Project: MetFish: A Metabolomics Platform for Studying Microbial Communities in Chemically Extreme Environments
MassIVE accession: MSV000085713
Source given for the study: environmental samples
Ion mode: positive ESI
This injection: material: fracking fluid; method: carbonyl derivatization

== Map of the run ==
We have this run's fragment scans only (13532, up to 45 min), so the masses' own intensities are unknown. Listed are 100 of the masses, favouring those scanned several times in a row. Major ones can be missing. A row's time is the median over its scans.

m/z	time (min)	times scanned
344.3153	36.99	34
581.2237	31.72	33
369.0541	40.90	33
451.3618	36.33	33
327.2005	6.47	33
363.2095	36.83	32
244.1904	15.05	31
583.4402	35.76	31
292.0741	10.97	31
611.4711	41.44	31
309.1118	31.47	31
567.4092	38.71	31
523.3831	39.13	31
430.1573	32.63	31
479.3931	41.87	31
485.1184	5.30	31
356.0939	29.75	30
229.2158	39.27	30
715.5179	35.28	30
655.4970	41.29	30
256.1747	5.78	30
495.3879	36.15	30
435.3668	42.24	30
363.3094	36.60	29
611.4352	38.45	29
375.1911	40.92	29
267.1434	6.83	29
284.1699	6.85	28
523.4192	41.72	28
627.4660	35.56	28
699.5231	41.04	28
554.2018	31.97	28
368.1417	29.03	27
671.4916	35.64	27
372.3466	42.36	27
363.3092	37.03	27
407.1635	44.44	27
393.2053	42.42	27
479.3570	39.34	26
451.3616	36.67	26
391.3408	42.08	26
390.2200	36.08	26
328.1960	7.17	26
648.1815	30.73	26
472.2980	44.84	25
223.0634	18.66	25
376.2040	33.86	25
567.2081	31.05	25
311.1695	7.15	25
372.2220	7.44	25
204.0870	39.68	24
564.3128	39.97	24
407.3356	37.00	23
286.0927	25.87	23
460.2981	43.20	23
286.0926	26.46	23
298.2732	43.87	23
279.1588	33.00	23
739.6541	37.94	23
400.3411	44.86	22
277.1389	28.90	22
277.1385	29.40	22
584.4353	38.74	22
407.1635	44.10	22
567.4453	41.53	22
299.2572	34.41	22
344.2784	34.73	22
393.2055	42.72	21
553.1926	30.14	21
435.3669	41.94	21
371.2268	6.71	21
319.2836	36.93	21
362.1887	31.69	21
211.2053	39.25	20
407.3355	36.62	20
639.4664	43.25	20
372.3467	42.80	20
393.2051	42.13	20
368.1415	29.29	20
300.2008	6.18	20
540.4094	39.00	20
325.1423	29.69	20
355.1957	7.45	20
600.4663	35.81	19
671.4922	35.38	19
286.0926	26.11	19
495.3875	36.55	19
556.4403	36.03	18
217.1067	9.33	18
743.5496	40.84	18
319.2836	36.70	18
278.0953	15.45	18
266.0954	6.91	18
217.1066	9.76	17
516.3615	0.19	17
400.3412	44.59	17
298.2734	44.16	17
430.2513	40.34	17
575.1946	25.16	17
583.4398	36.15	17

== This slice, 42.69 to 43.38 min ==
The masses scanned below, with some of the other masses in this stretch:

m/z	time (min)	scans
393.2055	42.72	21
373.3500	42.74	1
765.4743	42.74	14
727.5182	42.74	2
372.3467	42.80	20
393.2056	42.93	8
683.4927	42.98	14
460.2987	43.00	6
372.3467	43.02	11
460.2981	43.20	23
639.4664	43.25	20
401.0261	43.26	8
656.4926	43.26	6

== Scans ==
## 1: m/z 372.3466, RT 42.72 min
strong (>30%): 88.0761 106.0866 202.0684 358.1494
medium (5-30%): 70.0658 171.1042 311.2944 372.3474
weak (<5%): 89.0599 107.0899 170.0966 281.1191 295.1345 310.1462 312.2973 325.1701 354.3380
Fragment formulas: 311.2944 C20H39O2+, 106.0866 C4H12NO2+, 88.0761 C4H10NO+, 70.0658 C4H8N+. [M+H]+ of C22H45NO3; a weak lead is N,N-bis(2-hydroxyethyl)octadecanamide, CCCCCCCCCCCCCCCCCC(=O)N(CCO)CCO or something close to it. Confidence 0.69. Likely class: Fatty Acyls.

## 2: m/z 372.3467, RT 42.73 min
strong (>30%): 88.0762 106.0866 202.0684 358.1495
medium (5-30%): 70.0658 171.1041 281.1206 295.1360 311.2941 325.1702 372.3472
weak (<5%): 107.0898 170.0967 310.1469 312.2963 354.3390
[M+H]+ of C22H45NO3; a weak lead is N,N-bis(2-hydroxyethyl)octadecanamide, CCCCCCCCCCCCCCCCCC(=O)N(CCO)CCO or something close to it. Confidence 0.69. Likely class: Fatty Acyls.

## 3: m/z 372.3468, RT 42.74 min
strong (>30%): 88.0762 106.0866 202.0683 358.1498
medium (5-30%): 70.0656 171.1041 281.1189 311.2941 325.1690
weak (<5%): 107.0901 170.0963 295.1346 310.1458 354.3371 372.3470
Peaks explained: 106.0866 C4H12NO2+, 88.0762 C4H10NO+, 70.0656 C4H8N+. [M+H]+ of C22H45NO3; a weak lead is N,N-bis(2-hydroxyethyl)octadecanamide, CCCCCCCCCCCCCCCCCC(=O)N(CCO)CCO or something close to it. Confidence 0.69. Likely class: Fatty Acyls.

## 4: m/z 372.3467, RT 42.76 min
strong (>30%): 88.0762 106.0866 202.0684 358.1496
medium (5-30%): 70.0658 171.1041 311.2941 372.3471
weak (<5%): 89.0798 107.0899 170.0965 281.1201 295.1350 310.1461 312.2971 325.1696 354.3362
Peaks explained: 106.0866 C4H12NO2+, 88.0762 C4H10NO+, 70.0658 C4H8N+. [M+H]+ of C22H45NO3; a weak lead is N,N-bis(2-hydroxyethyl)octadecanamide, CCCCCCCCCCCCCCCCCC(=O)N(CCO)CCO or something close to it. Confidence 0.69. Likely class: Fatty Acyls.

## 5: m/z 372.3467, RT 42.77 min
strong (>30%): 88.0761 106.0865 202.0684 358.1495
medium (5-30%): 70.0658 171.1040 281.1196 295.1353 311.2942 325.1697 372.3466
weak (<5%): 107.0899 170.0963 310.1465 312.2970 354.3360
Fragment formulas: 106.0865 C4H12NO2+, 88.0761 C4H10NO+, 70.0658 C4H8N+. [M+H]+ of C22H45NO3; a weak lead is N,N-bis(2-hydroxyethyl)octadecanamide, CCCCCCCCCCCCCCCCCC(=O)N(CCO)CCO or something close to it. Confidence 0.69. Likely class: Fatty Acyls.

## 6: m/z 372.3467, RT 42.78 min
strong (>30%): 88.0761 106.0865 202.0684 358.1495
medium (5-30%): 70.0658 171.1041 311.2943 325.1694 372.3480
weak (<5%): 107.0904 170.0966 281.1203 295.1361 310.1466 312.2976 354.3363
Fragments: 106.0865 C4H12NO2+, 88.0761 C4H10NO+, 70.0658 C4H8N+. [M+H]+ of C22H45NO3; a weak lead is N,N-bis(2-hydroxyethyl)octadecanamide, CCCCCCCCCCCCCCCCCC(=O)N(CCO)CCO or something close to it. Confidence 0.69. Likely class: Fatty Acyls.

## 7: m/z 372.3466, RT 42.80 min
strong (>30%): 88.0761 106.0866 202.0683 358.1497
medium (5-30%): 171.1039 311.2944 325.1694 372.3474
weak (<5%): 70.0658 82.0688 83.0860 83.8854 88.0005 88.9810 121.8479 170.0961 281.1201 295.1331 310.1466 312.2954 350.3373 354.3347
Fragment formulas: 106.0866 C4H12NO2+, 88.0761 C4H10NO+. [M+H]+ of C22H45NO3; a weak lead is N,N-bis(2-hydroxyethyl)octadecanamide, CCCCCCCCCCCCCCCCCC(=O)N(CCO)CCO or something close to it. Confidence 0.69. Likely class: Fatty Acyls.

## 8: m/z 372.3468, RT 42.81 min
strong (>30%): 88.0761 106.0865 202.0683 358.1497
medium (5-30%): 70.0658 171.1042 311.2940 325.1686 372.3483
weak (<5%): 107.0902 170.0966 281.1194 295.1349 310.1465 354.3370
Assigned ions: 106.0865 C4H12NO2+, 88.0761 C4H10NO+, 70.0658 C4H8N+. [M+H]+ of C22H45NO3; a weak lead is N,N-bis(2-hydroxyethyl)octadecanamide, CCCCCCCCCCCCCCCCCC(=O)N(CCO)CCO or something close to it. Confidence 0.69. Likely class: Fatty Acyls.

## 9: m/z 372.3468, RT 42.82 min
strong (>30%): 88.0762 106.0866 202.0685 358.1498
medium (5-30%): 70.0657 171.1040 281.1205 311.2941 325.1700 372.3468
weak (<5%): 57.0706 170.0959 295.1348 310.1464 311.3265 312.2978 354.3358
Fragment formulas: 106.0866 C4H12NO2+, 88.0762 C4H10NO+, 70.0657 C4H8N+. [M+H]+ of C22H45NO3; a weak lead is N,N-bis(2-hydroxyethyl)octadecanamide, CCCCCCCCCCCCCCCCCC(=O)N(CCO)CCO or something close to it. Confidence 0.69. Likely class: Fatty Acyls.

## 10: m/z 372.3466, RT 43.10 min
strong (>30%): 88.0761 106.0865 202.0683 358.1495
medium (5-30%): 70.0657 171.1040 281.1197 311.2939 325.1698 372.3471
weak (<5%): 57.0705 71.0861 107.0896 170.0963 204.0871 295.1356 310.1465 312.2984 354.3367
Fragment formulas: 106.0865 C4H12NO2+, 88.0761 C4H10NO+, 70.0657 C4H8N+. [M+H]+ of C22H45NO3; a weak lead is N,N-bis(2-hydroxyethyl)octadecanamide, CCCCCCCCCCCCCCCCCC(=O)N(CCO)CCO or something close to it. Confidence 0.69. Likely class: Fatty Acyls.

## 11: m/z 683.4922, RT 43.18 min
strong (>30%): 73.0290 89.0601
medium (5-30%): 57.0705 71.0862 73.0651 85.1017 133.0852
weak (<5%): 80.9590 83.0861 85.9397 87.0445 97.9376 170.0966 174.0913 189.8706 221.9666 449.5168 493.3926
Assigned product ions: 89.0601 C4H9O2+, 85.1017 C6H13+, 73.0651 C4H9O+, 73.0290 C3H5O2+, 71.0862 C5H11+, 57.0705 C4H9+. Composition C35H71O12+; not identified further. Confidence 0.95.

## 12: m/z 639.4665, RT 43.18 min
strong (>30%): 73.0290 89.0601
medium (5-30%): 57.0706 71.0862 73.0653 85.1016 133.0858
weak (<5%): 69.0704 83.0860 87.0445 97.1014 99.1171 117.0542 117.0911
Fragment formulas: 89.0601 C4H9O2+, 73.0290 C3H5O2+, 71.0862 C5H11+. Composition C33H67O11+; not identified further. Confidence 0.98.

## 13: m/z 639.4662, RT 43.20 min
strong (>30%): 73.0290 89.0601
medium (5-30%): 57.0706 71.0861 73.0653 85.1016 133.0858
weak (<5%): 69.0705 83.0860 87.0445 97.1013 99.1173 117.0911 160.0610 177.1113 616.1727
Fragment formulas: 89.0601 C4H9O2+, 73.0290 C3H5O2+, 71.0861 C5H11+, 57.0706 C4H9+. Composition C33H67O11+; not identified further. Confidence 0.98.

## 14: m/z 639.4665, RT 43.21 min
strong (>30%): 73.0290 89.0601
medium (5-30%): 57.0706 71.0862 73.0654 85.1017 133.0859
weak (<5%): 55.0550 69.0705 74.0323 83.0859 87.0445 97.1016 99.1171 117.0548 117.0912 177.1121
Assigned product ions: 89.0601 C4H9O2+, 73.0290 C3H5O2+. Composition C33H67O11+; not identified further. Confidence 0.98.

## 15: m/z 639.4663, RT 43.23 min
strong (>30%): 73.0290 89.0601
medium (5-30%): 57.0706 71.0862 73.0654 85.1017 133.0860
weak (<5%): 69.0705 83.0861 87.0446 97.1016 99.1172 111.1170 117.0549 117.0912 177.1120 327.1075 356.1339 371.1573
Composition C33H67O11+; not identified further. Confidence 0.98.

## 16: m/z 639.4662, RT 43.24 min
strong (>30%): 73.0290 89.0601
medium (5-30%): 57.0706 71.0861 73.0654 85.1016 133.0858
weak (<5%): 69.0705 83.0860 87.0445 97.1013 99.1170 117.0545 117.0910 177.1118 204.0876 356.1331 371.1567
Fragments: 89.0601 C4H9O2+, 73.0290 C3H5O2+, 57.0706 C4H9+. C33H67O11+; most likely C33H66O11 as [M+H]+. No structure assigned. Confidence 0.96.
Structure candidates for C33H66O11 [M+H]+, most likely first:
  18% CCCCCCCCCCCCOCCOCCOCCOCCOCCOCCOCCOCCOCCC(=O)OCC
  6% CCCCCCCCCCCCCOCCOCCOCCOCCOCCOCCOCCOCCOCCC(=O)OC
  3% CCCCCCCCCCCCCOCCOCCOCCOCCOCCOCCOCCOCCOCCOC(C)=O
  73% not listed

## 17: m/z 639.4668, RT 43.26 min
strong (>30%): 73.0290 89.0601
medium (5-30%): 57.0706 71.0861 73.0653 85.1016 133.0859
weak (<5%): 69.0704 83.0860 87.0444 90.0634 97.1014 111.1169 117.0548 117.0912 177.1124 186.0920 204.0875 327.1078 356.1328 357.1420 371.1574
C33H67O11+; most likely C33H66O11 as [M+H]+. No structure assigned. Confidence 0.96.
Structure candidates for C33H66O11 [M+H]+, most likely first:
  18% CCCCCCCCCCCCOCCOCCOCCOCCOCCOCCOCCOCCOCCC(=O)OCC
  6% CCCCCCCCCCCCCOCCOCCOCCOCCOCCOCCOCCOCCOCCC(=O)OC
  3% CCCCCCCCCCCCCOCCOCCOCCOCCOCCOCCOCCOCCOCCOC(C)=O
  73% not listed

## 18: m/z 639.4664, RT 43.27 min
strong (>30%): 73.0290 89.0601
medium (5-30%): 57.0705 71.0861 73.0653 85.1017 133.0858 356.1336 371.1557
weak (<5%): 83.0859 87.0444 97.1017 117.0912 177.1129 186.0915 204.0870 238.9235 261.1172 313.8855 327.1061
Fragment formulas: 89.0601 C4H9O2+, 73.0290 C3H5O2+, 71.0861 C5H11+, 57.0705 C4H9+. C33H67O11+; most likely C33H66O11 as [M+H]+. No structure assigned. Confidence 0.96.
Structure candidates for C33H66O11 [M+H]+, most likely first:
  18% CCCCCCCCCCCCOCCOCCOCCOCCOCCOCCOCCOCCOCCC(=O)OCC
  6% CCCCCCCCCCCCCOCCOCCOCCOCCOCCOCCOCCOCCOCCC(=O)OC
  3% CCCCCCCCCCCCCOCCOCCOCCOCCOCCOCCOCCOCCOCCOC(C)=O
  73% not listed

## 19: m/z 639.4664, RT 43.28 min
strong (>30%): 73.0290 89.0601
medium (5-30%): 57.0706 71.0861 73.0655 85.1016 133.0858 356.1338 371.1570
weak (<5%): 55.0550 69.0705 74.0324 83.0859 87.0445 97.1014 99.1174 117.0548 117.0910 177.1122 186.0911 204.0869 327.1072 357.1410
Peaks explained: 133.0858 C6H13O3+, 89.0601 C4H9O2+, 85.1016 C6H13+, 73.0290 C3H5O2+, 71.0861 C5H11+, 57.0706 C4H9+. C33H67O11+; most likely C33H66O11 as [M+H]+. No structure assigned. Confidence 0.96.
Structure candidates for C33H66O11 [M+H]+, most likely first:
  18% CCCCCCCCCCCCOCCOCCOCCOCCOCCOCCOCCOCCOCCC(=O)OCC
  6% CCCCCCCCCCCCCOCCOCCOCCOCCOCCOCCOCCOCCOCCC(=O)OC
  3% CCCCCCCCCCCCCOCCOCCOCCOCCOCCOCCOCCOCCOCCOC(C)=O
  73% not listed

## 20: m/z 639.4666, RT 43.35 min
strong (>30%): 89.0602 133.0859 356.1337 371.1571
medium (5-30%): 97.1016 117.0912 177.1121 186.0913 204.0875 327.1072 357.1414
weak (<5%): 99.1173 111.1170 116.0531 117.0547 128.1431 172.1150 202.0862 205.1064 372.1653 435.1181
Fragments: 371.1571 C14H27O11+, 133.0859 C6H13O3+, 117.0912 C6H13O2+, 89.0602 C4H9O2+. C33H67O11+; most likely C33H66O11 as [M+H]+. No structure assigned. Confidence 0.75.
Structure candidates for C33H66O11 [M+H]+, most likely first:
  10% CCCCCCCCCCCCOCCOCCOCCOCCOCCOCCOCCOCCOCCC(=O)OCC
  90% not listed

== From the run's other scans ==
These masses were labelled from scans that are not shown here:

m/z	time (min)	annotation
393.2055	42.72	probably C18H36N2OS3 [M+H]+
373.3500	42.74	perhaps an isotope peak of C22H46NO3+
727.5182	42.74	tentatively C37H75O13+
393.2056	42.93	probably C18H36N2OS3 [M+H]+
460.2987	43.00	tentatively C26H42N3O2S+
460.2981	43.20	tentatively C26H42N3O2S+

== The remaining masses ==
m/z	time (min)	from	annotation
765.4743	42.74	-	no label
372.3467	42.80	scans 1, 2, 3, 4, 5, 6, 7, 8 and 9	tentatively N,N-bis(2-hydroxyethyl)octadecanamide or an isomer, C22H45NO3 [M+H]+, usually a lab contaminant
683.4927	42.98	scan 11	C35H71O12+
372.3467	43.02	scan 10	tentatively N,N-bis(2-hydroxyethyl)octadecanamide or an isomer, C22H45NO3 [M+H]+, usually a lab contaminant
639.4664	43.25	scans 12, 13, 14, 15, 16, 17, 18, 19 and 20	probably C33H66O11 [M+H]+
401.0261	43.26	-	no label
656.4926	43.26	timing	probably [M+NH4]+ of the molecule that gives 639.4664 (C33H66O11)

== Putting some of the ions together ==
- At 43.25 min, 2 masses probably come from one molecule, C33H66O11: 639.4664 [M+H]+ and 656.4926 [M+NH4]+.